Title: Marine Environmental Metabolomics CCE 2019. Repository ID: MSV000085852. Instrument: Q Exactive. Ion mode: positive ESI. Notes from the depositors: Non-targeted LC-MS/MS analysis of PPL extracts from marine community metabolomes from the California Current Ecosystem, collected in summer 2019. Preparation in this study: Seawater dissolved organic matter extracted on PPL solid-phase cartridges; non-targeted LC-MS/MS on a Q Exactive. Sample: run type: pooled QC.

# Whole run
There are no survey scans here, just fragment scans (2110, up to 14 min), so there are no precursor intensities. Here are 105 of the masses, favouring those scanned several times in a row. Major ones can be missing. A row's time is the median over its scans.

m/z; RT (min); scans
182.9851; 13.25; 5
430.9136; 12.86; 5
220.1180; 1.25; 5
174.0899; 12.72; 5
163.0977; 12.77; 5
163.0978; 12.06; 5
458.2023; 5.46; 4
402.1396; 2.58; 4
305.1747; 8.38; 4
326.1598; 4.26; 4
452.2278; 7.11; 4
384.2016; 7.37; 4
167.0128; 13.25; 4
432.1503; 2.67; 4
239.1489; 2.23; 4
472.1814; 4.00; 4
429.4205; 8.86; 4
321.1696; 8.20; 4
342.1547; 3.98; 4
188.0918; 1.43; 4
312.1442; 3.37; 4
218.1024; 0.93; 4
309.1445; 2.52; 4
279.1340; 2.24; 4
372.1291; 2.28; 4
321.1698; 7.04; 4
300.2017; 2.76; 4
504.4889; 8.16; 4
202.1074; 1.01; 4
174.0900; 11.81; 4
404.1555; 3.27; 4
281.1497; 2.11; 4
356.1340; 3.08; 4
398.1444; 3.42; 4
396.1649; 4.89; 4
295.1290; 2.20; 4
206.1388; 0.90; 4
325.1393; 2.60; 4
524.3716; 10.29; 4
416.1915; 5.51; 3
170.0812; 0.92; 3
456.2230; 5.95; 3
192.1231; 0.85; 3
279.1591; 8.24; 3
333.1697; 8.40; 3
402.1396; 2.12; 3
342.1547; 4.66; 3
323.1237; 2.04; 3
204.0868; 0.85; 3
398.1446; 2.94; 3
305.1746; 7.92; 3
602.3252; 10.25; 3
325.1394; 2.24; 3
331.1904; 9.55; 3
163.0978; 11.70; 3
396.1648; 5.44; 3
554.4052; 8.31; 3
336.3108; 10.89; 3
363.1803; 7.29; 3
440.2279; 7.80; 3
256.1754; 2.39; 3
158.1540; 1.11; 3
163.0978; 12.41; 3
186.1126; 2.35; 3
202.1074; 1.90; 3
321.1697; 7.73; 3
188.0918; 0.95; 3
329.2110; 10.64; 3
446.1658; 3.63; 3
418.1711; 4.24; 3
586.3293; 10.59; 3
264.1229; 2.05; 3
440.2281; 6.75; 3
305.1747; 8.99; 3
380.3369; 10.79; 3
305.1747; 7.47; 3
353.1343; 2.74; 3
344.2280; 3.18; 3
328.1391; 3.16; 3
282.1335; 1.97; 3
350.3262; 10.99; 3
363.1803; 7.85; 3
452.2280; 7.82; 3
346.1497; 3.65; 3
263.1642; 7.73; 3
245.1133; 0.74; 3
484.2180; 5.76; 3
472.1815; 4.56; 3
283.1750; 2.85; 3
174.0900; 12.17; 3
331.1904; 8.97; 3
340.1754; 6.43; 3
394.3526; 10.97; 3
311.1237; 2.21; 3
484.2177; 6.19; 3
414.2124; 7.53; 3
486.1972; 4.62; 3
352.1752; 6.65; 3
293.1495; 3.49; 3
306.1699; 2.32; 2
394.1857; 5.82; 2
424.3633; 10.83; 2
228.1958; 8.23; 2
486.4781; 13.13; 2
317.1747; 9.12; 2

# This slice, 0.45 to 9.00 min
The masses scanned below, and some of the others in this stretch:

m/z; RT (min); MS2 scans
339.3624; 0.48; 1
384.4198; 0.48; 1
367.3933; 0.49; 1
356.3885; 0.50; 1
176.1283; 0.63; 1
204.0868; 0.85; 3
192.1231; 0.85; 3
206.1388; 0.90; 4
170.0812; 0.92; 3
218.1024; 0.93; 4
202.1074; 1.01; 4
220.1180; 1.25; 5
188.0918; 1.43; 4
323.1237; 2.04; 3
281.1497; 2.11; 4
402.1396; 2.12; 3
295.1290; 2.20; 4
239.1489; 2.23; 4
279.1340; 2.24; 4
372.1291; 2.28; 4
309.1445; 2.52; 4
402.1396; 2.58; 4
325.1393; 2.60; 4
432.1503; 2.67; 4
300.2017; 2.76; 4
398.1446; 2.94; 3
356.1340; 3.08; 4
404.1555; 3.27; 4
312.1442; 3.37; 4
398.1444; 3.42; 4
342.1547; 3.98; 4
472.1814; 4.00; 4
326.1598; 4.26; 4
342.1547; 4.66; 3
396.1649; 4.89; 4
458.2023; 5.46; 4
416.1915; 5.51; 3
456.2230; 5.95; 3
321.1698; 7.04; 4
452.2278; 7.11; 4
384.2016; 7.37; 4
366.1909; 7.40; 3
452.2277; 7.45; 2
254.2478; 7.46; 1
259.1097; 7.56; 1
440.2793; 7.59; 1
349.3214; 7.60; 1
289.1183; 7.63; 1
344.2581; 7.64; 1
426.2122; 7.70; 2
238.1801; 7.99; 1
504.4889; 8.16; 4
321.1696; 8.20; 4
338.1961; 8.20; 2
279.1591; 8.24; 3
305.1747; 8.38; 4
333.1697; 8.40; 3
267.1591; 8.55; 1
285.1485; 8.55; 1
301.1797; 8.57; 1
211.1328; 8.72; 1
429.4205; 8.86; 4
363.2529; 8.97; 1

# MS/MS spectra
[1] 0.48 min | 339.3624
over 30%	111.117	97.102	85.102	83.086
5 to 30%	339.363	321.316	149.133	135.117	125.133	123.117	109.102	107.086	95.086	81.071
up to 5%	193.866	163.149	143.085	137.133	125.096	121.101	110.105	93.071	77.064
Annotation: Ion formula C23H47O+; adduct and structure open. (p = 0.94).
Assigned peaks:
  339.363 = C23H47O+ (precursor)
  137.133 = C10H17+
  125.133 = C9H17+
  123.117 = C9H15+
  111.117 = C8H15+
  109.102 = C8H13+
  97.102 = C7H13+
  95.086 = C7H11+
  85.102 = C6H13+
  83.086 = C6H11+
  81.071 = C6H9+

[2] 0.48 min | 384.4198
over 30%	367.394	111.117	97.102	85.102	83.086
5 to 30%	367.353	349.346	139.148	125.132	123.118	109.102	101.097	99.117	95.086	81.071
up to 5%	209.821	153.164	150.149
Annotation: Ion formula C25H54NO+; adduct and structure open. (p = 1.00).
Assigned peaks:
  367.394 = C25H51O+
  139.148 = C10H19+
  125.132 = C9H17+
  123.118 = C9H15+
  111.117 = C8H15+
  109.102 = C8H13+
  101.097 = C6H13O+
  99.117 = C7H15+
  97.102 = C7H13+
  95.086 = C7H11+
  85.102 = C6H13+
  83.086 = C6H11+
  81.071 = C6H9+

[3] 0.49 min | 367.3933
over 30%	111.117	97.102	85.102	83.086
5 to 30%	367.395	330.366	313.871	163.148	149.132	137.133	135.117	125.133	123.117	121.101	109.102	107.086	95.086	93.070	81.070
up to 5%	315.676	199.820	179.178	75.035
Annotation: Ion formula C25H51O+; adduct and structure open. Another ion of the same compound would help confirm this. (p = 0.96).
Assigned peaks:
  367.395 = C25H51O+ (precursor)
  137.133 = C10H17+
  125.133 = C9H17+
  123.117 = C9H15+
  111.117 = C8H15+
  109.102 = C8H13+
  97.102 = C7H13+
  95.086 = C7H11+
  85.102 = C6H13+
  83.086 = C6H11+
  81.070 = C6H9+

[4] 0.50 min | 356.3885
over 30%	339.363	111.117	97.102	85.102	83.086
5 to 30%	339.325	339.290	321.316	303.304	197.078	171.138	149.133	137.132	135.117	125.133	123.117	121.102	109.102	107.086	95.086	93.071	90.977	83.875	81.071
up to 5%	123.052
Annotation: C23H50NO+; most likely C23H46O as [M+NH4]+. No structure assigned. (p = 0.84).
Assigned peaks:
  339.363 = C23H47O+
  137.132 = C10H17+
  125.133 = C9H17+
  123.117 = C9H15+
  111.117 = C8H15+
  109.102 = C8H13+
  97.102 = C7H13+
  95.086 = C7H11+
  85.102 = C6H13+
  83.086 = C6H11+
  81.071 = C6H9+

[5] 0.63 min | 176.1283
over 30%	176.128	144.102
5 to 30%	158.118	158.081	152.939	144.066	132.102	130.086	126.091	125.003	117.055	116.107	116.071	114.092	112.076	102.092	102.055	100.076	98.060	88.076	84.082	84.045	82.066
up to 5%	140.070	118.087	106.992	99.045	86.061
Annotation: C8H18NO3+; most likely C8H17NO3 as [M+H]+. No structure assigned. (p = 0.91).
Assigned peaks:
  176.128 = C8H18NO3+ (precursor)
  158.118 = C8H16NO2+
  144.102 = C7H14NO2+
  132.102 = C6H14NO2+
  130.086 = C6H12NO2+
  126.091 = C7H12NO+
  118.087 = C5H12NO2+
  117.055 = C5H9O3+
  116.107 = C6H14NO+
  116.071 = C5H10NO2+
  114.092 = C6H12NO+
  112.076 = C6H10NO+
  102.092 = C5H12NO+
  102.055 = C4H8NO2+
  100.076 = C5H10NO+
  99.045 = C5H7O2+
  98.060 = C5H8NO+
  88.076 = C4H10NO+
  86.061 = C4H8NO+
  84.082 = C5H10N+
  84.045 = C4H6NO+
  82.066 = C5H8N+

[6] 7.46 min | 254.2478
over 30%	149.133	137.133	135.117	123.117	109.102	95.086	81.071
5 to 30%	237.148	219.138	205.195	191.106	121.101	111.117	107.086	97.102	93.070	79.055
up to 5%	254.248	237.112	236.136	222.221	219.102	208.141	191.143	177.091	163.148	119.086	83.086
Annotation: Ion formula C16H32NO+; adduct and structure open. (p = 0.99). Likely class: Prenol lipids.
Structure candidates for C16H28O [M+NH4]+, most likely first:
  3-methoxy-3,7,11-trimethyldodeca-1,6,10-triene, C=CC(C)(CCC=C(C)CCC=C(C)C)OC 19%
  1-methoxy-3,7,11-trimethyldodeca-2,6,10-triene, COCC=C(C)CCC=C(C)CCC=C(C)C 5%
  other 76%
Assigned peaks:
  254.248 = C16H32NO+ (precursor)
  205.195 = C15H25+
  137.133 = C10H17+
  135.117 = C10H15+
  123.117 = C9H15+
  121.101 = C9H13+
  111.117 = C8H15+
  109.102 = C8H13+
  107.086 = C8H11+
  97.102 = C7H13+
  95.086 = C7H11+
  93.070 = C7H9+
  81.071 = C6H9+
  79.055 = C6H7+

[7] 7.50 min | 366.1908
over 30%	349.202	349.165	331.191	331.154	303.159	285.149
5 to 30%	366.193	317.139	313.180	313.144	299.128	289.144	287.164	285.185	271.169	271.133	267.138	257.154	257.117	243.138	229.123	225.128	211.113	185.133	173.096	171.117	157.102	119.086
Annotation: C19H28NO6+; most likely C19H24O6 as [M+NH4]+. No structure assigned. (p = 0.97).
Assigned peaks:
  366.193 = C19H28NO6+ (precursor)
  331.154 = C19H23O5+
  317.139 = C18H21O5+
  303.159 = C18H23O4+
  299.128 = C18H19O4+
  289.144 = C17H21O4+
  287.164 = C18H23O3+
  285.149 = C18H21O3+
  271.133 = C17H19O3+
  267.138 = C18H19O2+
  257.154 = C17H21O2+
  229.123 = C15H17O2+
  225.128 = C16H17O+
  185.133 = C14H17+
  173.096 = C12H13O+
  171.117 = C13H15+
  157.102 = C12H13+
  119.086 = C9H11+

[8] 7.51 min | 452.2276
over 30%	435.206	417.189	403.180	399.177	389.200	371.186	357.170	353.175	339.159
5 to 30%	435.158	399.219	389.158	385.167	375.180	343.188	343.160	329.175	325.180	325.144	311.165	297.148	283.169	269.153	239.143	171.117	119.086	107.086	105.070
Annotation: C23H34NO8+; most likely C23H30O8 as [M+NH4]+. No structure assigned. (p = 0.94).
Assigned peaks:
  385.167 = C22H25O6+
  371.186 = C22H27O5+
  357.170 = C21H25O5+
  339.159 = C21H23O4+
  329.175 = C20H25O4+
  325.180 = C21H25O3+
  325.144 = C20H21O4+
  311.165 = C20H23O3+
  283.169 = C19H23O2+
  171.117 = C13H15+
  119.086 = C9H11+
  107.086 = C8H11+
  105.070 = C8H9+

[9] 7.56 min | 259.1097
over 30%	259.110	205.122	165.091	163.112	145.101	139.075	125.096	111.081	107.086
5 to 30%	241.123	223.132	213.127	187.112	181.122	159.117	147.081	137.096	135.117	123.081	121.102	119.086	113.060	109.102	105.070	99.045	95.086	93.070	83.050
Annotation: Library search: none. Ranked ion formulas (unconfirmed): C12H20O4P+, score 0.76; C13H20ClO3+, score 0.18. The first would be C12H19O4P as [M+H]+. Assuming C12H20O4P+: peaks explained: 163.112 C11H15O+, 159.117 C12H15+, 147.081 C10H11O+, 145.101 C11H13+, 137.096 C9H13O+, 135.117 C10H15+, 125.096 C8H13O+, 123.081 C8H11O+, 121.102 C9H13+, 119.086 C9H11+, 111.081 C7H11O+, 109.102 C8H13+, 107.086 C8H11+, 105.070 C8H9+, 95.086 C7H11+, 93.070 C7H9+, 83.050 C5H7O+.

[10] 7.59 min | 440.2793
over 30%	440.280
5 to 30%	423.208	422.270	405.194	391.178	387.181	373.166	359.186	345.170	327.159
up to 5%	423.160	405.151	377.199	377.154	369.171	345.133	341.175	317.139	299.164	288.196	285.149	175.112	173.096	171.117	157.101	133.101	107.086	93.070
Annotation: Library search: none. Formula: undetermined. Neutral losses: H2O to 422.270. Fragments with one fitting formula: 173.096 C12H13O+, 133.101 C10H13+, 107.086 C8H11+, 93.070 C7H9+.

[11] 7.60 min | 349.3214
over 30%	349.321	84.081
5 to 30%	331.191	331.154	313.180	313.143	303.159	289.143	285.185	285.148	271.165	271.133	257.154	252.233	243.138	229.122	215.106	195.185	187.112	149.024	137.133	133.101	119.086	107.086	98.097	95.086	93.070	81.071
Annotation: Tentative composition C22H41N2O+. The call may need more than this one scan. (p = 0.55).
Assigned peaks:
  349.321 = C22H41N2O+ (precursor)
  252.233 = C16H30NO+
  187.112 = C13H15O+
  137.133 = C10H17+
  133.101 = C10H13+
  119.086 = C9H11+
  107.086 = C8H11+
  98.097 = C6H12N+
  95.086 = C7H11+
  93.070 = C7H9+
  84.081 = C5H10N+
  81.071 = C6H9+

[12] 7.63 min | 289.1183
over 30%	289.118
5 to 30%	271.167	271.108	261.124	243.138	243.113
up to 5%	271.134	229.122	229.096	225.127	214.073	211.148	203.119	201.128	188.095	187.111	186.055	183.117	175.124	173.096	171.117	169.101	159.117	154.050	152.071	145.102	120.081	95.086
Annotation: C15H17N2O4+; most likely C15H16N2O4 as [M+H]+. No structure assigned.

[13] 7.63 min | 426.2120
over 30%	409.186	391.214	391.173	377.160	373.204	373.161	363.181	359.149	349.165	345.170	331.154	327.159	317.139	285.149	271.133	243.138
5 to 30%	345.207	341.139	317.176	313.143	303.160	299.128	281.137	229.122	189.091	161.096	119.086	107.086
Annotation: C21H32NO8+; most likely C21H28O8 as [M+NH4]+. No structure assigned. (p = 0.97).
Assigned peaks:
  363.181 = C20H27O6+
  349.165 = C19H25O6+
  345.170 = C20H25O5+
  341.139 = C20H21O5+
  317.176 = C19H25O4+
  317.139 = C18H21O5+
  303.160 = C18H23O4+
  299.128 = C18H19O4+
  285.149 = C18H21O3+
  243.138 = C16H19O2+
  229.122 = C15H17O2+
  189.091 = C12H13O2+
  161.096 = C11H13O+
  119.086 = C9H11+
  107.086 = C8H11+

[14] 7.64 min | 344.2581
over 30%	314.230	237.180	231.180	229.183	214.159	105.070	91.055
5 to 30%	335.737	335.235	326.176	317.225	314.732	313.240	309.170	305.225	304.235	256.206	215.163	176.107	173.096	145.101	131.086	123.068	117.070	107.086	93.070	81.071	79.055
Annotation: C22H34NO2+; most likely C22H33NO2 as [M+H]+. No structure assigned. This scan alone may not settle the call. (p = 0.79).
Assigned peaks:
  313.240 = C21H31NO+•
  256.206 = C18H26N+
  229.183 = C16H23N+•
  214.159 = C15H20N+
  176.107 = C11H14NO+
  173.096 = C12H13O+
  145.101 = C11H13+
  131.086 = C10H11+
  123.068 = C7H9NO+•
  117.070 = C9H9+
  107.086 = C8H11+
  105.070 = C8H9+
  93.070 = C7H9+
  91.055 = C7H7+
  81.071 = C6H9+
  79.055 = C6H7+

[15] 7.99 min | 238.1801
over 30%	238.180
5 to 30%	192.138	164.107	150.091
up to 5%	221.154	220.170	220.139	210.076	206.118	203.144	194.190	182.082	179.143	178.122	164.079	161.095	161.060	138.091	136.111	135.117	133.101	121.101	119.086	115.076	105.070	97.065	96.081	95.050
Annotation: Ion formula C14H24NO2+; adduct and structure open. (p = 0.99).
Assigned peaks:
  238.180 = C14H24NO2+ (precursor)
  220.170 = C14H22NO+
  192.138 = C12H18NO+
  178.122 = C11H16NO+
  164.107 = C10H14NO+
  150.091 = C9H12NO+
  138.091 = C8H12NO+

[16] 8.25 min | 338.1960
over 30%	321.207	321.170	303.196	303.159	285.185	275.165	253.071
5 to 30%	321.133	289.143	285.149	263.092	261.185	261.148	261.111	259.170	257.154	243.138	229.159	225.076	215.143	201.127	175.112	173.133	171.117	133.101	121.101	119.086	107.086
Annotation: C18H28NO5+; most likely C18H24O5 as [M+NH4]+. No structure assigned. (p = 0.96).
Assigned peaks:
  321.170 = C18H25O5+
  303.159 = C18H23O4+
  285.149 = C18H21O3+
  275.165 = C17H23O3+
  261.185 = C17H25O2+
  259.170 = C17H23O2+
  257.154 = C17H21O2+
  229.159 = C16H21O+
  225.076 = C11H13O5+
  215.143 = C15H19O+
  175.112 = C12H15O+
  173.133 = C13H17+
  171.117 = C13H15+
  133.101 = C10H13+
  121.101 = C9H13+
  119.086 = C9H11+
  107.086 = C8H11+

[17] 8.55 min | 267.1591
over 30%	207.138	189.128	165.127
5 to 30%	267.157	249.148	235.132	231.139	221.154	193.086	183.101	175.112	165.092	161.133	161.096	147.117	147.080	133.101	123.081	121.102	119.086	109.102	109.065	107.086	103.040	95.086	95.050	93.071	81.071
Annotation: Ion formula C15H23O4+; adduct and structure open. (p = 1.00).
Assigned peaks:
  267.157 = C15H23O4+ (precursor)
  231.139 = C15H19O2+
  221.154 = C14H21O2+
  207.138 = C13H19O2+
  193.086 = C11H13O3+
  189.128 = C13H17O+
  183.101 = C10H15O3+
  175.112 = C12H15O+
  165.127 = C11H17O+
  165.092 = C10H13O2+
  161.133 = C12H17+
  161.096 = C11H13O+
  147.117 = C11H15+
  147.080 = C10H11O+
  133.101 = C10H13+
  123.081 = C8H11O+
  121.102 = C9H13+
  119.086 = C9H11+
  109.102 = C8H13+
  109.065 = C7H9O+
  107.086 = C8H11+
  103.040 = C4H7O3+
  95.086 = C7H11+
  95.050 = C6H7O+
  93.071 = C7H9+
  81.071 = C6H9+

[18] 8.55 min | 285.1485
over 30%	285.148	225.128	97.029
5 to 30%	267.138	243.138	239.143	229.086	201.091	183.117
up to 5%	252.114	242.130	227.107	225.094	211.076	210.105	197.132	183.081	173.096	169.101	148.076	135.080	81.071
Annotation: Ion formula C18H21O3+; adduct and structure open. (p = 1.00).
Assigned peaks:
  285.148 = C18H21O3+ (precursor)
  267.138 = C18H19O2+
  243.138 = C16H19O2+
  239.143 = C17H19O+
  229.086 = C14H13O3+
  225.128 = C16H17O+
  201.091 = C13H13O2+
  197.132 = C15H17+
  183.117 = C14H15+
  97.029 = C5H5O2+

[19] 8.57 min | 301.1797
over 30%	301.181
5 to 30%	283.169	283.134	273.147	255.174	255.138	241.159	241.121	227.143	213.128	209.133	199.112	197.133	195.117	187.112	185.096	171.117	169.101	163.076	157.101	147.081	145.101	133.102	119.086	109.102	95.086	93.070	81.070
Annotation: Ion formula C19H25O3+; adduct and structure open. (p = 1.00).
Assigned peaks:
  301.181 = C19H25O3+ (precursor)
  255.138 = C17H19O2+
  241.159 = C17H21O+
  227.143 = C16H19O+
  213.128 = C15H17O+
  209.133 = C16H17+
  199.112 = C14H15O+
  197.133 = C15H17+
  195.117 = C15H15+
  187.112 = C13H15O+
  185.096 = C13H13O+
  171.117 = C13H15+
  169.101 = C13H13+
  163.076 = C10H11O2+
  157.101 = C12H13+
  147.081 = C10H11O+
  145.101 = C11H13+
  133.102 = C10H13+
  119.086 = C9H11+
  109.102 = C8H13+
  95.086 = C7H11+
  93.070 = C7H9+
  81.070 = C6H9+

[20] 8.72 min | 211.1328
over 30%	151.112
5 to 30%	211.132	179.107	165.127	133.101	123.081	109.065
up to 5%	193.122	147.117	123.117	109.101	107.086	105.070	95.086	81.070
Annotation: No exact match. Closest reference: Godecke, O=C1CC2(CCCCC2)CO1 ([M+H]+ 155.1067), shifted by +56.0262 (+C3H4O). (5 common, 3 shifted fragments) Formula C12H18O3, [M+H]+. Treat the relationship as a lead only.
Assigned peaks:
  211.132 = C12H19O3+ (precursor)
  165.127 = C11H17O+
  151.112 = C10H15O+
  123.081 = C8H11O+
  109.101 = C8H13+
  95.086 = C7H11+
  81.070 = C6H9+

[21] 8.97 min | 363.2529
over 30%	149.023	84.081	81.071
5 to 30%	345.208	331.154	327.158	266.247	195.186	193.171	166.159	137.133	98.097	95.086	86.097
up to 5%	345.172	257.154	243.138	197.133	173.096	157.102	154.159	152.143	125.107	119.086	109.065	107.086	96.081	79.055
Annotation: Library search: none. Formula: undetermined. Fragments with one fitting formula: 166.159 C11H20N+, 149.023 C8H5O3+, 137.133 C10H17+, 98.097 C6H12N+, 95.086 C7H11+, 86.097 C5H12N+, 84.081 C5H10N+, 81.071 C6H9+. Often a marker: 149.023 (phthalate), 84.081 (lysine or pipecolate immonium); isomers are possible.

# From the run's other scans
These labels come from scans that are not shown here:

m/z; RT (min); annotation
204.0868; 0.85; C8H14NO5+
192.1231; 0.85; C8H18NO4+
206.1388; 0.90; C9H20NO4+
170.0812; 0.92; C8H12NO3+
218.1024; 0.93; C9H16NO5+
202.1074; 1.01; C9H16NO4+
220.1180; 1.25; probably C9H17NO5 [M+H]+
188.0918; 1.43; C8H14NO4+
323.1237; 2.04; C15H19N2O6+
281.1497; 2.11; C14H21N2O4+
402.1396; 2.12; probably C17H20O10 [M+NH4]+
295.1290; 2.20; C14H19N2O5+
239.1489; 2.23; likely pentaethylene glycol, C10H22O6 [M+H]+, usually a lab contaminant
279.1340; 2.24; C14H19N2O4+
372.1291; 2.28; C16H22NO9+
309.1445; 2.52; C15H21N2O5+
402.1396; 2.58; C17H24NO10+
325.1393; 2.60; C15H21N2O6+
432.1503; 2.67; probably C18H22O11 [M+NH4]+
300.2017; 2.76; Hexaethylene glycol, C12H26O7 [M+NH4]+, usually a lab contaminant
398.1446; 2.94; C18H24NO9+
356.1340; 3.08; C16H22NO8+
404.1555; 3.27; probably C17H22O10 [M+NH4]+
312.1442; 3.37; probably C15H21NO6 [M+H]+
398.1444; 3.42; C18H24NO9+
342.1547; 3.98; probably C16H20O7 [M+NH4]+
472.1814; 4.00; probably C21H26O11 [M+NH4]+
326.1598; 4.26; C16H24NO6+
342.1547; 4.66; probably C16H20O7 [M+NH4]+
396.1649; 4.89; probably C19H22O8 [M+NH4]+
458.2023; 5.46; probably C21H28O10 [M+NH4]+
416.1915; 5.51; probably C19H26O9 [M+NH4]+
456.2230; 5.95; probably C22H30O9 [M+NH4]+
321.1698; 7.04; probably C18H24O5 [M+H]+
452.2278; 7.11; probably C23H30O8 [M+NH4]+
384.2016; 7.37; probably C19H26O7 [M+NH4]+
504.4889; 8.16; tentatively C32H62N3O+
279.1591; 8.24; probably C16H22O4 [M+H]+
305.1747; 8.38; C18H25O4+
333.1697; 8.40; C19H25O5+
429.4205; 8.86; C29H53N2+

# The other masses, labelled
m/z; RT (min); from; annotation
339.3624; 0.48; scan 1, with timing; probably [M+H]+ of the molecule that gives 356.3885 (C23H46O)
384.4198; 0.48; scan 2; C25H54NO+
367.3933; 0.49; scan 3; probably C25H51O+
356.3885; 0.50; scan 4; probably C23H46O [M+NH4]+
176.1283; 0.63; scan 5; probably C8H17NO3 [M+H]+
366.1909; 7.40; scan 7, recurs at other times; probably C19H24O6 [M+NH4]+ (perhaps background, or a peak's tail)
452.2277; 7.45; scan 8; probably C23H30O8 [M+NH4]+
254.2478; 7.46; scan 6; C16H32NO+
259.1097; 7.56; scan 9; no label
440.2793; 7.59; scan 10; no label
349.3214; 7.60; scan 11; tentatively C22H41N2O+
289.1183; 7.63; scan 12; probably C15H16N2O4 [M+H]+
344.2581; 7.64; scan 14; probably C22H33NO2 [M+H]+
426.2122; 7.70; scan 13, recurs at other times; probably C21H28O8 [M+NH4]+ (perhaps background, or a peak's tail)
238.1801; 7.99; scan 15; C14H24NO2+
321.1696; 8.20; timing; probably [M+H]+ of the molecule that gives 338.1961 (C18H24O5)
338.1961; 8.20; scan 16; probably C18H24O5 [M+NH4]+
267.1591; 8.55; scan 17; C15H23O4+
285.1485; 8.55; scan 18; C18H21O3+
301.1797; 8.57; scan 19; C19H25O3+
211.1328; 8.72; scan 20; probably C12H18O3 [M+H]+
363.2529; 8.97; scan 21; no label

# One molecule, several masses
- At 0.50 min, 2 masses probably come from one molecule, C23H46O: 356.3885 [M+NH4]+ and 339.3624 [M+H]+.
- At 8.20 min, 2 masses probably come from one molecule, C18H24O5: 338.1961 [M+NH4]+ and 321.1696 [M+H]+.